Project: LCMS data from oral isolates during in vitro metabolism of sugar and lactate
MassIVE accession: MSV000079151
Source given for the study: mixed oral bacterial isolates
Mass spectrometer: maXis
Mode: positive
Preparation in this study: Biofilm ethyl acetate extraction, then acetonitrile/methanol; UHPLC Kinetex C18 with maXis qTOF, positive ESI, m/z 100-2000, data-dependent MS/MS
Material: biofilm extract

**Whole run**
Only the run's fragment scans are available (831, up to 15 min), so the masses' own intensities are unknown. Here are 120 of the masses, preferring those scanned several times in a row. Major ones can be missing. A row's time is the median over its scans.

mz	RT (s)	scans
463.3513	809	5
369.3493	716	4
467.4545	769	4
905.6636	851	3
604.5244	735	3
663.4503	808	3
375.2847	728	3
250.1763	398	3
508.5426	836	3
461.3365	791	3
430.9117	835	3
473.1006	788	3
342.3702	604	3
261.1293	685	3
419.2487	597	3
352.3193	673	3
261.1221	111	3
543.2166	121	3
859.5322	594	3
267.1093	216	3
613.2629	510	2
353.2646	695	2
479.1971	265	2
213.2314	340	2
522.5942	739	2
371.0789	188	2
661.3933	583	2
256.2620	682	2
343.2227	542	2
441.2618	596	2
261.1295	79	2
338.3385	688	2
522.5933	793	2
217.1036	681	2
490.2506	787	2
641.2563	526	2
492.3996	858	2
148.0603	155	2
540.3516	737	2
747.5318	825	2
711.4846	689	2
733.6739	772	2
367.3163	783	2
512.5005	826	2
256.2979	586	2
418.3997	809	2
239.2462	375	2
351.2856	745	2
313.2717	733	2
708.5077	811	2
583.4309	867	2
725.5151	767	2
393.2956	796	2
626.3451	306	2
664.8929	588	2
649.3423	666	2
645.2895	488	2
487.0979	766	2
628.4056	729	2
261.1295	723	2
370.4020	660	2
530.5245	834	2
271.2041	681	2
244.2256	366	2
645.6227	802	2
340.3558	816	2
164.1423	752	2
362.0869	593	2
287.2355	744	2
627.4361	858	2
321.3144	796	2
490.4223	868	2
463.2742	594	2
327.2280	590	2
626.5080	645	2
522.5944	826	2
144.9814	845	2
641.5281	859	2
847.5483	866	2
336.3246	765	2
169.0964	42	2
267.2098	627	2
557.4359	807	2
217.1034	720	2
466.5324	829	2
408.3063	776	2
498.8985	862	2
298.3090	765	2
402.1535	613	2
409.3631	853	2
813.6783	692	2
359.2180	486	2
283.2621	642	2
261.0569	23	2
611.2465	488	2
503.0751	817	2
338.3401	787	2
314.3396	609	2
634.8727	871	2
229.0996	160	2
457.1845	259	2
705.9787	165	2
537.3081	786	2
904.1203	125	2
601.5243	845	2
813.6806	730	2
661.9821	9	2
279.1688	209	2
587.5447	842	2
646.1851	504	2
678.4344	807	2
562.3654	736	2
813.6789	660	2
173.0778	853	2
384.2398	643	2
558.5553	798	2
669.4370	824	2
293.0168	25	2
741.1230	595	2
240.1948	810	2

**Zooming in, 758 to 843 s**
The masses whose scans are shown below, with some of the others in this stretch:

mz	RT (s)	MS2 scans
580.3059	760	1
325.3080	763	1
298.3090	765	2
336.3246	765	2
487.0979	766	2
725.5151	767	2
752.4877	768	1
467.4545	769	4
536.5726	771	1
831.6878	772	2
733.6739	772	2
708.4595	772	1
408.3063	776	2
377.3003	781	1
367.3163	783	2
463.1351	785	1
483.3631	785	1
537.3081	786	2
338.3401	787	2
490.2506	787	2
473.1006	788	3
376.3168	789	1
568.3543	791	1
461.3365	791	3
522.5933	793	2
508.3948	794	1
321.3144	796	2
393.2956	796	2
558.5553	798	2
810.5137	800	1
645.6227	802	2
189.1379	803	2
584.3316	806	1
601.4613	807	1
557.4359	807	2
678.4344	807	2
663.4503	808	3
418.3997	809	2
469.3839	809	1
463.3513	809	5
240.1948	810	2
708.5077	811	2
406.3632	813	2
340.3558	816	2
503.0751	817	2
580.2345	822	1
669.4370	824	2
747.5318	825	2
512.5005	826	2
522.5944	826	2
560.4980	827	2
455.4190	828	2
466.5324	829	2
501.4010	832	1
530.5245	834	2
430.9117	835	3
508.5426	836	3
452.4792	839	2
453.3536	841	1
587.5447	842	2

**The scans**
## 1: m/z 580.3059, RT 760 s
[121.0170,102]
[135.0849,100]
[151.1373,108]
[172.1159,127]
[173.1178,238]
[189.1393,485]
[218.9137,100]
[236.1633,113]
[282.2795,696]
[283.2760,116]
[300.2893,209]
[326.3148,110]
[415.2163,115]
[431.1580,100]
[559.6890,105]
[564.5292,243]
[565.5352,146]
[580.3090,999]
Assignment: No confident match or formula.

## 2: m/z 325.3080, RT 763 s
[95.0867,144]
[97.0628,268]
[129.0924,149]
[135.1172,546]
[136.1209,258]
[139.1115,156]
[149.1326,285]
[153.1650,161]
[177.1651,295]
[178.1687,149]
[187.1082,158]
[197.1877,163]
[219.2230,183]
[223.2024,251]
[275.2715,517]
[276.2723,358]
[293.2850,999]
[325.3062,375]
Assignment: Ion formula probably C21H41O2+. A better scan would help confirm this.
Annotated peaks: 95.0867 C7H11+; 97.0628 C6H9O+; 129.0924 C7H13O2+ (C14H28 lost); 135.1172 C10H15+; 139.1115 C9H15O+ (C12H26O lost); 149.1326 C11H17+; 153.1650 C11H21+ (C10H20O2 lost); 177.1651 C13H21+; 197.1877 C13H25O+ (C8H16O lost); 275.2715 C20H35+; 293.2850 C20H37O+ (CH4O lost); 325.3062 precursor

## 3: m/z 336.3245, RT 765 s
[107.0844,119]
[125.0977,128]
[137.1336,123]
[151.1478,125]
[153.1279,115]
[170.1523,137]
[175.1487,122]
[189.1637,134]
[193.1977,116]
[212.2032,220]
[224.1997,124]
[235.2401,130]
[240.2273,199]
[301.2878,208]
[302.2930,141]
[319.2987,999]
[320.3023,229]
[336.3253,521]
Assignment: Ion formula probably C22H42NO+. A better scan would help confirm this.
Annotated peaks: 107.0844 C8H11+; 125.0977 C8H13O+; 137.1336 C10H17+ (C12H25NO lost); 151.1478 C11H19+ (C11H23NO lost); 153.1279 C10H17O+ (C12H25N lost); 170.1523 C10H20NO+ (C12H22 lost); 175.1487 C13H19+; 224.1997 C14H26NO+ (C8H16 lost); 235.2401 C17H31+ (C5H11NO lost); 301.2878 C22H37+ (H2O + NH3 lost); 319.2987 C22H39O+ (NH3 lost); 336.3253 precursor

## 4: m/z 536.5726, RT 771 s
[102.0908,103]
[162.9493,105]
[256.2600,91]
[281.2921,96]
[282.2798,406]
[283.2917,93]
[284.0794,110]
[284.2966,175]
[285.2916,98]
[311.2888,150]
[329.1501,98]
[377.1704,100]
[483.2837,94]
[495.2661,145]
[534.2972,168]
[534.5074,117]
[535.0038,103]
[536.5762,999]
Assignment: Ion formula probably C36H74NO+. The call may need more than this one scan.

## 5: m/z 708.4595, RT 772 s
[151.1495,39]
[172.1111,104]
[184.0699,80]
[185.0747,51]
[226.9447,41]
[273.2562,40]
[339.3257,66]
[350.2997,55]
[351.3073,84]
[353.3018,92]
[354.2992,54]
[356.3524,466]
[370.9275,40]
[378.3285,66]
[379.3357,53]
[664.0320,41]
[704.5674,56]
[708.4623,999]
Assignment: Ion formula probably C39H67NO8P+. A better scan would help confirm this.
Annotated peaks: 151.1495 C11H19+; 172.1111 C12H14N+; 273.2562 C20H33+; 339.3257 C22H43O2+; 351.3073 C26H39+; 353.3018 C22H41O3+; 354.2992 C21H40NO3+; 356.3524 C22H46NO2+; 708.4623 precursor

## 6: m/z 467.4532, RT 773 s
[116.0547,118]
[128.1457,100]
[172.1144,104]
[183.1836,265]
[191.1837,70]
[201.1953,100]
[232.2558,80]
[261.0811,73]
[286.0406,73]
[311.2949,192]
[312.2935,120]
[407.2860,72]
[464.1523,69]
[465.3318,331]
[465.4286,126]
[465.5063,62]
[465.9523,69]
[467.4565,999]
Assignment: Unknown.

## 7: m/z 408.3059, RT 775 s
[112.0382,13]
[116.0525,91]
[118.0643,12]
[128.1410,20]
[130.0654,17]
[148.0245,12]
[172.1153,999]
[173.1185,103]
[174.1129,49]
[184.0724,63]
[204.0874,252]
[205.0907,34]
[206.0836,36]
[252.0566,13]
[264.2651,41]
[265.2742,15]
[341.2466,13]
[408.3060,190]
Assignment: Candidate ion formulas, none certain: C23H42N3OS+, score 0.12.

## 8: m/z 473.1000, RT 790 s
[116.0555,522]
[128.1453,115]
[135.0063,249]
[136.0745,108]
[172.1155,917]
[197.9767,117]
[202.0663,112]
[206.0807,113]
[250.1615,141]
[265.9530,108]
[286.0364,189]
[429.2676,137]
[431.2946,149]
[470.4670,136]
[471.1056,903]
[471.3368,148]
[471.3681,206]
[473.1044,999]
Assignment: No confident match or formula.

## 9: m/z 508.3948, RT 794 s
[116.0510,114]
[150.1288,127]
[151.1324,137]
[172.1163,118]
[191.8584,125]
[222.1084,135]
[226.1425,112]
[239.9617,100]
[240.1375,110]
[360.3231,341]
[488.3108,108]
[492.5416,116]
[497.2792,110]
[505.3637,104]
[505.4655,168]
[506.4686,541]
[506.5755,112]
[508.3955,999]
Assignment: By mass alone: 150.1288 C10H16N+.

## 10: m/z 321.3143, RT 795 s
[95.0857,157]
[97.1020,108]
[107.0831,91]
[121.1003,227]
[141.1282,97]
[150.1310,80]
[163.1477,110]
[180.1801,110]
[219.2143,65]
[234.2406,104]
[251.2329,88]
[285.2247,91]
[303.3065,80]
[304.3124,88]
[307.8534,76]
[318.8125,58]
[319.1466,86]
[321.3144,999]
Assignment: Ion formula probably C22H41O+. This ion alone may not settle the call.

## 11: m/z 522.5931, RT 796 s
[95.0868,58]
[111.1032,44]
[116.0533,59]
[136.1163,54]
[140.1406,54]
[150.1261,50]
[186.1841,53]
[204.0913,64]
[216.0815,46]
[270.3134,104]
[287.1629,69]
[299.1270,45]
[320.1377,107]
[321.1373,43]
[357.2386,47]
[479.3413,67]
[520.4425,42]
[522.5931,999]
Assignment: Ion formula probably C36H76N+. A better scan would help confirm this.

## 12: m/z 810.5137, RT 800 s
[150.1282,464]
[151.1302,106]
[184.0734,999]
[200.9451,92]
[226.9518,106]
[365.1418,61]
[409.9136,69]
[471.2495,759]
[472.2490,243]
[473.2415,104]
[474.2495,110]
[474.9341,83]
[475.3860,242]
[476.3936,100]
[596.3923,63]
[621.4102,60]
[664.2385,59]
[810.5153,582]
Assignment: Formula only (level 4): ion C47H73NO8P+; adduct uncertain.
Annotated peaks: 150.1282 C10H16N+; 473.2415 C27H38O5P+

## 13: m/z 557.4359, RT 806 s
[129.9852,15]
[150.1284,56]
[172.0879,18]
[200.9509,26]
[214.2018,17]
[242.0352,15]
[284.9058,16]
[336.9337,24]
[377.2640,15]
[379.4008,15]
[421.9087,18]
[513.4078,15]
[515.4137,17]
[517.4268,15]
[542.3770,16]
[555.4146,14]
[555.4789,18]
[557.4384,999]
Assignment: By mass alone: 150.1284 C10H16N+.

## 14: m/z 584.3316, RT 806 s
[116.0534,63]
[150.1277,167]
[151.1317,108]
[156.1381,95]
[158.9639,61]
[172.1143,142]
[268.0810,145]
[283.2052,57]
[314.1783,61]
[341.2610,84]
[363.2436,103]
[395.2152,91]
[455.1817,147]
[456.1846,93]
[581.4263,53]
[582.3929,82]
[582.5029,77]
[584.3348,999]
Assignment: Unknown.

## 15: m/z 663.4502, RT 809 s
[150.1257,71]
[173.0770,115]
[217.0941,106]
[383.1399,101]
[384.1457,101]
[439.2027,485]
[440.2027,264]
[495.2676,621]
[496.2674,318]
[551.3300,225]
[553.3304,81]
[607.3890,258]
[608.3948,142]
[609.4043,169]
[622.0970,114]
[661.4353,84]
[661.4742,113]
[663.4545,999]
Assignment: C42H64O4P+; most likely C42H63O4P as [M+H]+. No structure assigned. A better scan would help confirm this.
Candidates for C42H63O4P [M+H]+, with the chance of each: Tris(2,4-di-tert-butylphenyl)phosphate, CC(C)(C)c1ccc(OP(=O)(Oc2ccc(C(C)(C)C)cc2C(C)(C)C)Oc2ccc(C(C)(C)C)cc2C(C)(C)C)c(C(C)(C)C)c1: 0.33; something else: 0.67
Annotated peaks: 383.1399 C22H24O4P+; 439.2027 C26H32O4P+; 495.2676 C30H40O4P+ (C12H24 lost); 551.3300 C34H48O4P+ (C8H16 lost); 607.3890 C38H56O4P+ (C4H8 lost); 609.4043 C38H58O4P+ (C4H6 lost); 663.4545 precursor

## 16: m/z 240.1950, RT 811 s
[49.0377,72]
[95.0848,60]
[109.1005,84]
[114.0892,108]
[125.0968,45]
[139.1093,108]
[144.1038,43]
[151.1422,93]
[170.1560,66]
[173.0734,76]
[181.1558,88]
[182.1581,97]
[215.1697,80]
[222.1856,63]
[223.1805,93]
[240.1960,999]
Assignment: Ion formula probably C14H26NO2+. A better scan would help confirm this.

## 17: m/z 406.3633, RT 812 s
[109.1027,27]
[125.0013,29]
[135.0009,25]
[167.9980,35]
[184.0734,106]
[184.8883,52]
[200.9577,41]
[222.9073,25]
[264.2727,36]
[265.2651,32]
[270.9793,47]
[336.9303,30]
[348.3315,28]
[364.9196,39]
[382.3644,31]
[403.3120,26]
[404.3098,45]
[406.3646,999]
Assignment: By mass alone: 109.1027 C8H13+.

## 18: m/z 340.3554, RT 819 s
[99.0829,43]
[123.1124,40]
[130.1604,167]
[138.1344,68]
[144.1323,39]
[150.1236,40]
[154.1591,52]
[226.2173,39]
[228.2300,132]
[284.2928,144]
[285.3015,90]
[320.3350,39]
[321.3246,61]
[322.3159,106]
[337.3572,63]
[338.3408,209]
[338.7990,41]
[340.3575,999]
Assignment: Ion formula C22H46NO+; adduct and structure open. A better scan would help confirm this.

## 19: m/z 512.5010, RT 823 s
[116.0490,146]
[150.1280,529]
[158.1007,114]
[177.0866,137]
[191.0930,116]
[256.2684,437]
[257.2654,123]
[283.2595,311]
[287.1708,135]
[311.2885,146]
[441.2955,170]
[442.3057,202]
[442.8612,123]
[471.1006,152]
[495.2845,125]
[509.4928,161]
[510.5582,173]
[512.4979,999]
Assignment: Ion formula probably C32H66NO3+. A better scan would help confirm this. Some main peaks are unassigned, so the spectrum may be mixed.

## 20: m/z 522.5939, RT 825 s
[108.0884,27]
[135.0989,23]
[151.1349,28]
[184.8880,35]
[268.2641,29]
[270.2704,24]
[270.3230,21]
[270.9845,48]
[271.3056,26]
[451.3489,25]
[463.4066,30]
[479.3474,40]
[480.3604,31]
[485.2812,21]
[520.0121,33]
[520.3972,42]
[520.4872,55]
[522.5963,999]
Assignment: Ion formula probably C36H76N+. A better scan would help confirm this.

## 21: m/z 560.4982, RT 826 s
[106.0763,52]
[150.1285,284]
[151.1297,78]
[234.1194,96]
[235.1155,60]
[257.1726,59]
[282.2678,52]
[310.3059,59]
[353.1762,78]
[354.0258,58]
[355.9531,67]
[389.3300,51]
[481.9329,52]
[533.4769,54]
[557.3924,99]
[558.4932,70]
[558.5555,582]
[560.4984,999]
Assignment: Ion formula probably C34H67NNaO3+. This ion alone may not settle the call.

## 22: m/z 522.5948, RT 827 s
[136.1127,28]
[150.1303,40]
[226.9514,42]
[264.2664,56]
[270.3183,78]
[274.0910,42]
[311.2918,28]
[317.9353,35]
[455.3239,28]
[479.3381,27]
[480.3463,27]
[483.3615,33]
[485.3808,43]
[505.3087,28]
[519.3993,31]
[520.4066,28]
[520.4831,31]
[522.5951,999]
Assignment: Ion formula probably C36H76N+. A better scan would help confirm this.

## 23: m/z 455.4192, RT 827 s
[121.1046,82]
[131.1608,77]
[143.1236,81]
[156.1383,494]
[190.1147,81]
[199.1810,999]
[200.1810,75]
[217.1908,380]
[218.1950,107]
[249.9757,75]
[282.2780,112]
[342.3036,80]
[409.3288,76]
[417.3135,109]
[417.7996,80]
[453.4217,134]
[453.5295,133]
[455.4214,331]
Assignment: Candidate ion formulas, none certain: C27H55N2O3+, score 0.12.

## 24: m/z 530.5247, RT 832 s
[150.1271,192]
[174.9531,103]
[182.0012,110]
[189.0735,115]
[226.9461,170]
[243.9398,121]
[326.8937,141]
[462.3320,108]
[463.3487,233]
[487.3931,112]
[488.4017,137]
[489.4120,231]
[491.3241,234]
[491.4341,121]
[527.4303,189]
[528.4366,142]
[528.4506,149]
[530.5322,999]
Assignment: Ion formula probably C34H69NNaO+. This ion alone may not settle the call. Some main peaks are unassigned, so the spectrum may be mixed.

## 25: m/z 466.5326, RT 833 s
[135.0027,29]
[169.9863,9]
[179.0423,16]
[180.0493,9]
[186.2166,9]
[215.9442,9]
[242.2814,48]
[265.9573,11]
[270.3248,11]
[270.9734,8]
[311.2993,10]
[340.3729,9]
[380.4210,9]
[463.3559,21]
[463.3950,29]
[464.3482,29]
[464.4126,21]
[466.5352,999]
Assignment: Ion formula probably C32H68N+. A better scan would help confirm this.

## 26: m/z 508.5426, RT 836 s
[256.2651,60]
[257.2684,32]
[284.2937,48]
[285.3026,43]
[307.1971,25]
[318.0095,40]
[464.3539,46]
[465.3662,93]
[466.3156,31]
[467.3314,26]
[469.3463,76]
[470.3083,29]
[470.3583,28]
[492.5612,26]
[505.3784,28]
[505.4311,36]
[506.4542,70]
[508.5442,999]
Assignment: Ion formula probably C34H70NO+. A better scan would help confirm this.

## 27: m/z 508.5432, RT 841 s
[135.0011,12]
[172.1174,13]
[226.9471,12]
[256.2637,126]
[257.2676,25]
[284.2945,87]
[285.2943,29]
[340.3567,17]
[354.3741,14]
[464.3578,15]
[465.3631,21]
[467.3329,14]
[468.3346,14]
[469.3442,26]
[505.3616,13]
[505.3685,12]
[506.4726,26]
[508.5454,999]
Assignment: C34H70NO+; most likely C34H69NO as [M+H]+. No structure assigned.
Candidates for C34H69NO [M+H]+, with the chance of each: N-octadecylhexadecanamide, CCCCCCCCCCCCCCCCCCNC(=O)CCCCCCCCCCCCCCC: 0.39; N-hexadecyloctadecanamide, CCCCCCCCCCCCCCCCCC(=O)NCCCCCCCCCCCCCCCC: 0.03; something else: 0.58
Annotated peaks: 256.2637 C16H34NO+; 284.2945 C18H38NO+; 340.3567 C22H46NO+ (C12H24 lost); 354.3741 C23H48NO+ (C11H22 lost); 508.5454 precursor

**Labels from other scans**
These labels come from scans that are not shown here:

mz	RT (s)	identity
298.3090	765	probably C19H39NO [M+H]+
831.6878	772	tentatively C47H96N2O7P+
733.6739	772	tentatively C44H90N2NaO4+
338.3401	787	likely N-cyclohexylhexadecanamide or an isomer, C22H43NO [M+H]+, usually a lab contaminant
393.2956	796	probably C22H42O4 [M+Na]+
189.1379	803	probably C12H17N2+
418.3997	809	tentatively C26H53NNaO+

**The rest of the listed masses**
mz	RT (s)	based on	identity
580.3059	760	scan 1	not assigned
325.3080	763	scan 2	tentatively C21H41O2+
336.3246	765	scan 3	tentatively C22H42NO+
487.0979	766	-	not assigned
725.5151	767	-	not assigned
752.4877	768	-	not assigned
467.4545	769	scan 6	not assigned
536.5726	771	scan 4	tentatively C36H74NO+
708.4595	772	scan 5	tentatively C39H67NO8P+
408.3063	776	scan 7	not assigned
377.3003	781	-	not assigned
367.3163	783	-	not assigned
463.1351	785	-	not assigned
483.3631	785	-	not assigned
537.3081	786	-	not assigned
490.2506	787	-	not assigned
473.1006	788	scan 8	not assigned
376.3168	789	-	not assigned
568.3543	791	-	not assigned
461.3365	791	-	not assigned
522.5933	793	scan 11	tentatively C36H76N+
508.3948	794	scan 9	not assigned
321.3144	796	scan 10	tentatively C22H41O+
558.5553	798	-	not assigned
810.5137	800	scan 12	C47H73NO8P+
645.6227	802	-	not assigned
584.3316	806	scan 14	not assigned
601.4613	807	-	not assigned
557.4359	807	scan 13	not assigned
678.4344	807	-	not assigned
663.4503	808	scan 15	probably C42H63O4P [M+H]+
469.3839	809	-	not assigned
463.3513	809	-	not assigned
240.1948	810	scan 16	tentatively C14H26NO2+
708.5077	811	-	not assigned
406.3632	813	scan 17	not assigned
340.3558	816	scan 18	probably C22H46NO+
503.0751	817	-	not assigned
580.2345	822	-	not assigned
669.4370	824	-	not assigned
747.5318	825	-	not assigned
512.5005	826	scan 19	tentatively C32H66NO3+ (the spectrum may be mixed)
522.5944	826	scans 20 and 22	tentatively C36H76N+
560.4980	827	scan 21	tentatively C34H67NNaO3+
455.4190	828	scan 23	not assigned
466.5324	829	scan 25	tentatively C32H68N+
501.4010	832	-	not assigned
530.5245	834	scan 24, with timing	probably [M+Na]+ of the molecule that gives 508.5426 (C34H69NO)
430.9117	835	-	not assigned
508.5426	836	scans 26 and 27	probably C34H69NO [M+H]+
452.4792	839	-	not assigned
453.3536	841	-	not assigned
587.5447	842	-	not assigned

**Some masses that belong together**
- At 836 s, 2 masses probably come from one molecule, C34H69NO: 508.5426 [M+H]+ and 530.5245 [M+Na]+.